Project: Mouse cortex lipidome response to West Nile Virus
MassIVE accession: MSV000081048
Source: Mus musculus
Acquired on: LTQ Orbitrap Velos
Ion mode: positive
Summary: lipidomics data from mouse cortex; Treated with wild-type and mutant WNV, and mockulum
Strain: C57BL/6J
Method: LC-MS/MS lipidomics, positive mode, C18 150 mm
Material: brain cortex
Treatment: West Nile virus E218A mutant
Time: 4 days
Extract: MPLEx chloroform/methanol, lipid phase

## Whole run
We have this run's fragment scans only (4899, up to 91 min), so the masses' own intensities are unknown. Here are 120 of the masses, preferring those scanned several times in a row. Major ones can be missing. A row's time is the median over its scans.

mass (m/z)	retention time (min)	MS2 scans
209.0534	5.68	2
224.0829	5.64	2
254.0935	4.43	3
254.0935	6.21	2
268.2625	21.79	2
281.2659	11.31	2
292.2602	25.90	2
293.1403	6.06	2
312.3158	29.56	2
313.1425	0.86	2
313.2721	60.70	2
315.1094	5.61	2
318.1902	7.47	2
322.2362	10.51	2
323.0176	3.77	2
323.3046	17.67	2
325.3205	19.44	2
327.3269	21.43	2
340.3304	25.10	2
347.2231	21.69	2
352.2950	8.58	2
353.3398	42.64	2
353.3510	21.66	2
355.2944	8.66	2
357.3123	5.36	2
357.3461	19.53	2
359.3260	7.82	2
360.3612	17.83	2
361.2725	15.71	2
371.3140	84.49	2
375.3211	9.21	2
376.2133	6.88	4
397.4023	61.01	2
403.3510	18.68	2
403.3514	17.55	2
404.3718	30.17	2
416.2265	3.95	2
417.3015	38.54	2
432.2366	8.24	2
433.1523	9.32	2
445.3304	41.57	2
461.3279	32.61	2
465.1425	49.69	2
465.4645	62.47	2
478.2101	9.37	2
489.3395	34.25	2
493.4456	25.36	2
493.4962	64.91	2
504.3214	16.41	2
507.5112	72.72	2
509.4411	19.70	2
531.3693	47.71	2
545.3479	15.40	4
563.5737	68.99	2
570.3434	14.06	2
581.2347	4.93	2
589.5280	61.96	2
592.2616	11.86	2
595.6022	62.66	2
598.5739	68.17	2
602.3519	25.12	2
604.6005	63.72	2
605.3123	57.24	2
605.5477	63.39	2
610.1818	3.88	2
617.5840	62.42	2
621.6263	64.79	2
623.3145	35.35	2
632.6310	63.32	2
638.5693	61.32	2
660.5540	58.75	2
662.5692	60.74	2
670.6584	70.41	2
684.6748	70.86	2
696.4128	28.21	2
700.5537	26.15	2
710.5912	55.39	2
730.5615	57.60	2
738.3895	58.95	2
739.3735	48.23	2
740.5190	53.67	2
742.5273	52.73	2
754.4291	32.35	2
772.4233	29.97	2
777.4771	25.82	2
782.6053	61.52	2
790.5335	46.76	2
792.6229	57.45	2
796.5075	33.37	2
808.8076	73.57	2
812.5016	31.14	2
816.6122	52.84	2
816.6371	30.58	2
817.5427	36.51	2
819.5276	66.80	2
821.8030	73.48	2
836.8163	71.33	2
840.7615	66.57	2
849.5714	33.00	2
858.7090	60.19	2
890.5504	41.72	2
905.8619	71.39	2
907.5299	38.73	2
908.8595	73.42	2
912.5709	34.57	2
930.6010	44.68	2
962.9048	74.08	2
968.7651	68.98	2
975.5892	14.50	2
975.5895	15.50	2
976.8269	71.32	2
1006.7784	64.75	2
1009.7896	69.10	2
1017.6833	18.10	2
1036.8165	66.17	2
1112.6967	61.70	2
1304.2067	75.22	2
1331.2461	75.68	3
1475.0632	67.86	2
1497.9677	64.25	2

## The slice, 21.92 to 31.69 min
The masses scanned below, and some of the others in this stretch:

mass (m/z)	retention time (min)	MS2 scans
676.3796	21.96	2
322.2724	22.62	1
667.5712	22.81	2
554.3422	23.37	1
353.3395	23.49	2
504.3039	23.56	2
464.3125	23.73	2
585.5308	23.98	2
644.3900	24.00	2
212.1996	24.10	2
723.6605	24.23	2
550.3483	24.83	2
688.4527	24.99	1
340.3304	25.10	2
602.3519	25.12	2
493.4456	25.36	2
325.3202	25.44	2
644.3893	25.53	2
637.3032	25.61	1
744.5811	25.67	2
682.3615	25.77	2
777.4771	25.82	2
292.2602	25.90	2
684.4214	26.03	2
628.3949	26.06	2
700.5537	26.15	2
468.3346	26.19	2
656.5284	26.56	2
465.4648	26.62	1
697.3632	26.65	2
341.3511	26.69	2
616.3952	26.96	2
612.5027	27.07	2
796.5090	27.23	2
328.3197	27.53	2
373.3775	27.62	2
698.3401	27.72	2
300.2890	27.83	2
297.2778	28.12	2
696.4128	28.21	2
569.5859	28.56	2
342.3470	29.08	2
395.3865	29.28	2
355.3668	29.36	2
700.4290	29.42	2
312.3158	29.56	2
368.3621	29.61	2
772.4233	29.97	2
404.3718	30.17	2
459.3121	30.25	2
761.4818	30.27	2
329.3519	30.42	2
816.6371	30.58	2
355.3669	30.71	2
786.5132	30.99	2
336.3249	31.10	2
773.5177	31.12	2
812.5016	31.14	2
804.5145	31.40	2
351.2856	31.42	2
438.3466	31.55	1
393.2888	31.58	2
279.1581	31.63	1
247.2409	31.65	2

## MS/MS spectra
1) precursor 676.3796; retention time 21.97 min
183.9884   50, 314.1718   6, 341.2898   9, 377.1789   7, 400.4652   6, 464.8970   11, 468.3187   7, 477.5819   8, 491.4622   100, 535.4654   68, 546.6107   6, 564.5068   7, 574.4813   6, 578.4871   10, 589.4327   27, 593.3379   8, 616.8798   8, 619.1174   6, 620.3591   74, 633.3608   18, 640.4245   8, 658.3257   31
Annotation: Ion formula probably C33H59NO11P+. This scan alone may not settle the call.

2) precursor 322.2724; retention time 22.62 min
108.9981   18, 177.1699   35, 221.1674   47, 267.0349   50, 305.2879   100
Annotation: Ion formula probably C20H36NO2+.

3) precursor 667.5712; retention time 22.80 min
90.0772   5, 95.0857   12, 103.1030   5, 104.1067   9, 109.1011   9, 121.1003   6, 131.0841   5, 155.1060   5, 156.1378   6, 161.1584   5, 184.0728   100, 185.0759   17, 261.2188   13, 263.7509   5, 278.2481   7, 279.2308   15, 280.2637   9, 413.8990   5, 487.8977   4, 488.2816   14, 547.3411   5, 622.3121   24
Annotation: By mass alone: 156.1378 C9H18NO+, 121.1003 C9H13+, 109.1011 C8H13+, 104.1067 C5H14NO+, 95.0857 C7H11+.

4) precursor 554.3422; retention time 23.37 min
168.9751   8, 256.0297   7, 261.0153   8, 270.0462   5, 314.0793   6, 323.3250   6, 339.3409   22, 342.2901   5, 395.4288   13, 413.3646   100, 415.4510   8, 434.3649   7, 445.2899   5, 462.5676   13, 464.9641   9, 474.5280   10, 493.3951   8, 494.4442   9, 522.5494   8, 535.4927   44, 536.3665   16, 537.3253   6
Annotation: Ion formula probably C26H53NO9P+. This scan alone may not settle the call.

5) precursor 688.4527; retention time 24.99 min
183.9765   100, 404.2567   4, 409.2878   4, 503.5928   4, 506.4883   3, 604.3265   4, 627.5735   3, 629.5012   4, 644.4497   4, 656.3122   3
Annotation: Ion formula probably C36H67NO9P+. (p = 0.53)

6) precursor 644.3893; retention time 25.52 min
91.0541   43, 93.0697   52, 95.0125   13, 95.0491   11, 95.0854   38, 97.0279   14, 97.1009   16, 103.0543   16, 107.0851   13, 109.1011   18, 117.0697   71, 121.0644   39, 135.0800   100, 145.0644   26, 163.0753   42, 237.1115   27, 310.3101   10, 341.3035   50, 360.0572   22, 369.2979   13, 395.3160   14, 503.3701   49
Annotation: Tentative formulas, best first: C33H59NO9P+ 0.43. Losses from the precursor: C2H8NO4P to 503.3701. By mass alone: 135.0800 C9H11O+, 121.0644 C8H9O+, 117.0697 C9H9+, 109.1011 C8H13+, 107.0851 C8H11+, 103.0543 C8H7+, 97.1009 C7H13+, 95.0854 C7H11+, 95.0491 C6H7O+, 95.0125 C5H3O2+, 93.0697 C7H9+, 91.0541 C7H7+.

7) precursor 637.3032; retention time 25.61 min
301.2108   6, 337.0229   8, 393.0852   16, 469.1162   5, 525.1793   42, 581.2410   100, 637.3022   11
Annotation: Tentative formulas, best first: C28H46N4NaO11+ 0.13. Losses from the precursor: C4H8 to 581.2410.

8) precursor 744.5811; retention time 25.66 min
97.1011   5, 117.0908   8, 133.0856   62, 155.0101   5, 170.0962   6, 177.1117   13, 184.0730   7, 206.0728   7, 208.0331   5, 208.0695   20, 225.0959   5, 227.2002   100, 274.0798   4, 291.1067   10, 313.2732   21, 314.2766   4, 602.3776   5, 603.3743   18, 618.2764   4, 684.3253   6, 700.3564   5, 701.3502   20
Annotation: Ion formula probably C38H82NO12+. This spectrum alone may not be enough to confirm it. (p = 0.55).
Peak assignments:
313.2732 = C19H37O3+
291.1067 = C12H19O8+
227.2002 = C14H27O2+
225.0959 = C8H17O7+
177.1117 = C8H17O4+
170.0962 = C12H12N+
133.0856 = C6H13O3+
117.0908 = C6H13O2+
97.1011 = C7H13+
Ranked candidates for C38H78O12 [M+NH4]+:
CCCCCCCCCCCCCCCCOCCOCCOCCOCCOCCOCCOCCOCCOCCOCCOCCO (0.20)
none of these (0.80)

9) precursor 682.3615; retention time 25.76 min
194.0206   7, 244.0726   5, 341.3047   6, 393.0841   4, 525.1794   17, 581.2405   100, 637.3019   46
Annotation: Tentative formulas, best first: C35H58NO8P2+ 0.08.

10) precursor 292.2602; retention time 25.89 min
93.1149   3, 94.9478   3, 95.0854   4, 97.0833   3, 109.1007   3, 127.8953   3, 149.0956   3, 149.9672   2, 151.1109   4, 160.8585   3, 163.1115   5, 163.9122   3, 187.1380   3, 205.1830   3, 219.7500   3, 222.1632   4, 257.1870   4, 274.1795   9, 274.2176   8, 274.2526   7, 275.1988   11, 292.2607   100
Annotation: Not annotated.

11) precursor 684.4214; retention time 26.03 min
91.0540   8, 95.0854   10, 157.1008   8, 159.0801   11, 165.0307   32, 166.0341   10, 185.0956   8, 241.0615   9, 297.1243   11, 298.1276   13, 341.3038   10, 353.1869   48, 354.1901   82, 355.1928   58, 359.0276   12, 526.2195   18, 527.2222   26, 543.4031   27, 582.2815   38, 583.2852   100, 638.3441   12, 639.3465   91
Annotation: Ion formula probably C36H63NO9P+. This scan alone may not settle the call.

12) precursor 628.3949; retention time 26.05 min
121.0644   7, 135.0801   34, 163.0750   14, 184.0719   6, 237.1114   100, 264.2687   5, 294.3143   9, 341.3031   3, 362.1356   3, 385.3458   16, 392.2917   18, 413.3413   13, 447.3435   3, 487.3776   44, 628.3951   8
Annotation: Ion formula probably C33H59NO8P+. (p = 0.69).
Peak assignments:
628.3951 = precursor
487.3776 = C31H51O4+
413.3413 = C28H45O2+
392.2917 = C20H43NO4P+
385.3458 = C27H45O+
294.3143 = C20H40N+
264.2687 = C18H34N+
237.1114 = C13H17O4+
163.0750 = C10H11O2+
135.0801 = C9H11O+
121.0644 = C8H9O+

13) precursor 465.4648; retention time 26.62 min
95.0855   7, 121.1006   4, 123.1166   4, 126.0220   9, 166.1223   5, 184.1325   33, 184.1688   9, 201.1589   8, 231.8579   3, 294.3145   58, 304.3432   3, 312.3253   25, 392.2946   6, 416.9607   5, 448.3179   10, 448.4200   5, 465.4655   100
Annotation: By mass alone: 166.1223 C10H16NO+, 123.1166 C9H15+, 121.1006 C9H13+, 95.0855 C7H11+.

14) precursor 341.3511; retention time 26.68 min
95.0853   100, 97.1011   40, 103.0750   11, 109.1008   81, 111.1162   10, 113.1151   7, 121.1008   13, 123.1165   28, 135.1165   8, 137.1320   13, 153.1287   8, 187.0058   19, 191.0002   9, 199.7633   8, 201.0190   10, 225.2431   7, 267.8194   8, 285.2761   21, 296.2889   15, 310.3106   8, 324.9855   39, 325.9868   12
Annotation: Ion formula probably C21H45N2O+. (p = 0.66).
Peak assignments:
310.3106 = C20H40NO+
137.1320 = C10H17+
135.1165 = C10H15+
123.1165 = C9H15+
121.1008 = C9H13+
111.1162 = C8H15+
109.1008 = C8H13+
97.1011 = C7H13+
95.0853 = C7H11+
Ranked candidates for C21H44N2O [M+H]+:
N-[3-(dimethylamino)propyl]hexadecanamide, CCCCCCCCCCCCCCCC(=O)NCCCN(C)C (0.14)
none of these (0.86)

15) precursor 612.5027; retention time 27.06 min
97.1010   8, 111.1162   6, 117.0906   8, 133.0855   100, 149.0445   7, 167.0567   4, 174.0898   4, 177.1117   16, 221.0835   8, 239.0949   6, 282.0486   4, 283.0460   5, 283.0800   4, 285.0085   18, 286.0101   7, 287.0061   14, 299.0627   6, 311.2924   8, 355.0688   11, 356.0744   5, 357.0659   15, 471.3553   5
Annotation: Ion C32H70NO9+, likely [M+NH4]+ of C32H66O9; structure open. (p = 0.89).
Peak assignments:
149.0445 = C5H9O5+
117.0906 = C6H13O2+
111.1162 = C8H15+
97.1010 = C7H13+
Ranked candidates for C32H66O9 [M+NH4]+:
CCCCCCCCCCCCCCCCOCCOCCOCCOCCOCCOCCOCCOCCO (0.48)
CCCCCCCCCCCCCCCCC(O)COCCOCCOCCOCCOCCOCCOCCO (0.03)
none of these (0.49)

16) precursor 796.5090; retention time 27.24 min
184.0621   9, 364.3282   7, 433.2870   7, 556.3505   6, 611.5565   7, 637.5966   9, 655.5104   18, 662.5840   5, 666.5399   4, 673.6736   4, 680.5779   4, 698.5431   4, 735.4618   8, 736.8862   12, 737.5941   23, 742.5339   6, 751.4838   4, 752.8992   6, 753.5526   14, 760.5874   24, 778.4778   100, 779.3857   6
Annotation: The ion is C43H75NO10P+. (p = 0.94). Likely class: Glycerophospholipids. This scan alone may not settle the call.
Peak assignments:
778.4778 = C43H71O10P+•

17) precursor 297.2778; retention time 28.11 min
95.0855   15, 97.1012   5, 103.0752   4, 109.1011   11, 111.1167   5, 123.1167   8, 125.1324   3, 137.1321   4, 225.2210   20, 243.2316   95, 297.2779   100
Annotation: Ion formula probably C19H37O2+. (p = 0.81).
Peak assignments:
297.2779 = precursor
243.2316 = C15H31O2+
225.2210 = C15H29O+
137.1321 = C10H17+
123.1167 = C9H15+
111.1167 = C8H15+
109.1011 = C8H13+
97.1012 = C7H13+
95.0855 = C7H11+
Ranked candidates for C19H36O2 [M+H]+:
cyclobutyl pentadecanoate, CCCCCCCCCCCCCCC(=O)OC1CCC1 (0.27)
none of these (0.73)

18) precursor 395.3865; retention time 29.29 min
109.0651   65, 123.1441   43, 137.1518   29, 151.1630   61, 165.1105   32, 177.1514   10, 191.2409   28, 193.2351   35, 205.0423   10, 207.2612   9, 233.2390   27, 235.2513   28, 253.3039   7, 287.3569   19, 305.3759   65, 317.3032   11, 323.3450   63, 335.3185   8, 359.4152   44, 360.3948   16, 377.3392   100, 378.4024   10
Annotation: The ion is C26H51O2+. This scan alone may not settle the call. Much of the strong signal is not assigned to this ion.

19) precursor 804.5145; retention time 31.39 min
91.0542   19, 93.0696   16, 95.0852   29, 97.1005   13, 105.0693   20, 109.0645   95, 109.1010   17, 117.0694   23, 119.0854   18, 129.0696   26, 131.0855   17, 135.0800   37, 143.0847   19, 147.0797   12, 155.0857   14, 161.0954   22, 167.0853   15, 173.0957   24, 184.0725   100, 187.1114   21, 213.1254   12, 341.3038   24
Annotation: Ion formula probably C45H75NO9P+. (p = 0.80).
Peak assignments:
341.3038 = C21H41O3+
213.1254 = C8H22O4P+
187.1114 = C13H15O+
184.0725 = C5H15NO4P+
173.0957 = C12H13O+
167.0853 = C13H11+
161.0954 = C11H13O+
155.0857 = C12H11+
147.0797 = C10H11O+
143.0847 = C11H11+
135.0800 = C9H11O+
131.0855 = C10H11+
129.0696 = C10H9+
119.0854 = C9H11+
117.0694 = C9H9+
109.1010 = C8H13+
109.0645 = C7H9O+
105.0693 = C8H9+
97.1005 = C7H13+
95.0852 = C7H11+
93.0696 = C7H9+
91.0542 = C7H7+

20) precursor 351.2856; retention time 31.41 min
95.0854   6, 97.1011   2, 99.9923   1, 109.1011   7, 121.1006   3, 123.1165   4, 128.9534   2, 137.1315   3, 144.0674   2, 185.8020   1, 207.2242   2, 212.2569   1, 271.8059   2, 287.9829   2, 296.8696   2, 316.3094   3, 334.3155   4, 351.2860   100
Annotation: Ion formula probably C20H40NaO3+. (p = 0.54).
Peak assignments:
351.2860 = precursor
137.1315 = C10H17+
123.1165 = C9H15+
121.1006 = C9H13+
109.1011 = C8H13+
97.1011 = C7H13+
95.0854 = C7H11+
Ranked candidates for C20H40O3 [M+Na]+:
Glycol stearate, CCCCCCCCCCCCCCCCCC(=O)OCCO (0.35)
none of these (0.65)

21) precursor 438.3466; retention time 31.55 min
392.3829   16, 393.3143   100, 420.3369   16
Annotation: Tentative formulas, best first: C28H44N3O+ 0.65. Top candidate: [M+H]+ of C28H43N3O. Losses from the precursor: H2O to 420.3369.

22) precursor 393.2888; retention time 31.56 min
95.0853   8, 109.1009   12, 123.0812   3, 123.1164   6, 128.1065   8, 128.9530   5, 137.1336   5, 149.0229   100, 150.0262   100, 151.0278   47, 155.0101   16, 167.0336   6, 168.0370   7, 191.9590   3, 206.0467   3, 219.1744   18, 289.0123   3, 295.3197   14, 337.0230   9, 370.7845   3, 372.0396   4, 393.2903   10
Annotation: By mass alone: 128.1065 C7H14NO+, 123.1164 C9H15+, 109.1009 C8H13+, 95.0853 C7H11+.

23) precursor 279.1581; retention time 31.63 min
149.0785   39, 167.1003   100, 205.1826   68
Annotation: Ion formula probably C16H23O4+. Much of the strong signal is not assigned to this ion.

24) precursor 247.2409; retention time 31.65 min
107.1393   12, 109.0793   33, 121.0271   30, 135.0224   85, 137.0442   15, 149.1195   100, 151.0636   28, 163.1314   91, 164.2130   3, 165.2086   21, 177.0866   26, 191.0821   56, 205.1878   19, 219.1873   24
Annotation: The ion is C18H31+. This scan alone may not settle the call. Much of the strong signal is not assigned to this ion.

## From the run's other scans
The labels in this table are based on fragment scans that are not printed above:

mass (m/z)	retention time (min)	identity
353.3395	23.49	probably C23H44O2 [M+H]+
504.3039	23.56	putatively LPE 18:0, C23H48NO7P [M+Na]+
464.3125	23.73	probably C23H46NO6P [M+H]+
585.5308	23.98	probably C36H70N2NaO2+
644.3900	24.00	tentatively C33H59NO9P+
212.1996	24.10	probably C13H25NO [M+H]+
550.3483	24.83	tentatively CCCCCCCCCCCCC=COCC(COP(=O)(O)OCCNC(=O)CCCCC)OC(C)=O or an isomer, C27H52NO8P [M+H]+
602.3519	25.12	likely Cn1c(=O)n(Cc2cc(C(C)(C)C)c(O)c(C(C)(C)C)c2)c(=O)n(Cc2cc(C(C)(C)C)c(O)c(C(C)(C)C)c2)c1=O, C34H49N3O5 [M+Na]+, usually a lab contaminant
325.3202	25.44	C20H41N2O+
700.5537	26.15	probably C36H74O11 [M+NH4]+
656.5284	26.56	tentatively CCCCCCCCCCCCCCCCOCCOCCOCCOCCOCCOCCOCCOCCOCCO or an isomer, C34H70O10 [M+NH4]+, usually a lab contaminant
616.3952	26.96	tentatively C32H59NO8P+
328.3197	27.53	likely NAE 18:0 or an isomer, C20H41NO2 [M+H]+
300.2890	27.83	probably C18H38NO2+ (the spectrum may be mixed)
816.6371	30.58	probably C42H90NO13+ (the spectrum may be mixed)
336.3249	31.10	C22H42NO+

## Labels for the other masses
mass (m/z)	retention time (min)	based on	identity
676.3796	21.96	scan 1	tentatively C33H59NO11P+
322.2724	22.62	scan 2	tentatively C20H36NO2+
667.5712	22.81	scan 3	not assigned
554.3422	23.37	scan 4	tentatively C26H53NO9P+
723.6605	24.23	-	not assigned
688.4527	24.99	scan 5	tentatively C36H67NO9P+
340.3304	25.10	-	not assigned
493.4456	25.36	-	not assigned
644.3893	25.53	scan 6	not assigned
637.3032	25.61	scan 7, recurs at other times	not assigned (perhaps background, or a peak's tail)
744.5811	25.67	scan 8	tentatively C38H82NO12+
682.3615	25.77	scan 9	not assigned
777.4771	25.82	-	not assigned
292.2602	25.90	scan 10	not assigned
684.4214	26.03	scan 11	tentatively C36H63NO9P+
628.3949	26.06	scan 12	tentatively C33H59NO8P+
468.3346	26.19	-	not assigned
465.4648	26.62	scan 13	not assigned
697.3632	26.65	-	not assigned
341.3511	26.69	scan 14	tentatively C21H45N2O+
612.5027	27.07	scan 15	probably C32H66O9 [M+NH4]+
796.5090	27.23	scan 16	probably C43H75NO10P+
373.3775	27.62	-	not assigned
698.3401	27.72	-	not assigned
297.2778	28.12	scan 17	tentatively C19H37O2+
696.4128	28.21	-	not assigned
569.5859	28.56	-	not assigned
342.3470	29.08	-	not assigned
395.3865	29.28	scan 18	probably C26H51O2+ (the spectrum may be mixed)
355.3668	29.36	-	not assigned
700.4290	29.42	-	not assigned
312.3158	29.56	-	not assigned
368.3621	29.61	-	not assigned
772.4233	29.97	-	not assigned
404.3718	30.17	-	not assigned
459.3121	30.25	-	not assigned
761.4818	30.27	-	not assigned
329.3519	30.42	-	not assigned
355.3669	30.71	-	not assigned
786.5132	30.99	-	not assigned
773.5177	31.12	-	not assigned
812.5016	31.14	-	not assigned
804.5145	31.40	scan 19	tentatively C45H75NO9P+
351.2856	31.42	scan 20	tentatively C20H40NaO3+
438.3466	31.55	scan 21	not assigned
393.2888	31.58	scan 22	not assigned
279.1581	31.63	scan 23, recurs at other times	tentatively C16H23O4+ (the spectrum may be mixed) (perhaps background, or a peak's tail)
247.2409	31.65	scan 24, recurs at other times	probably C18H31+ (the spectrum may be mixed) (perhaps background, or a peak's tail)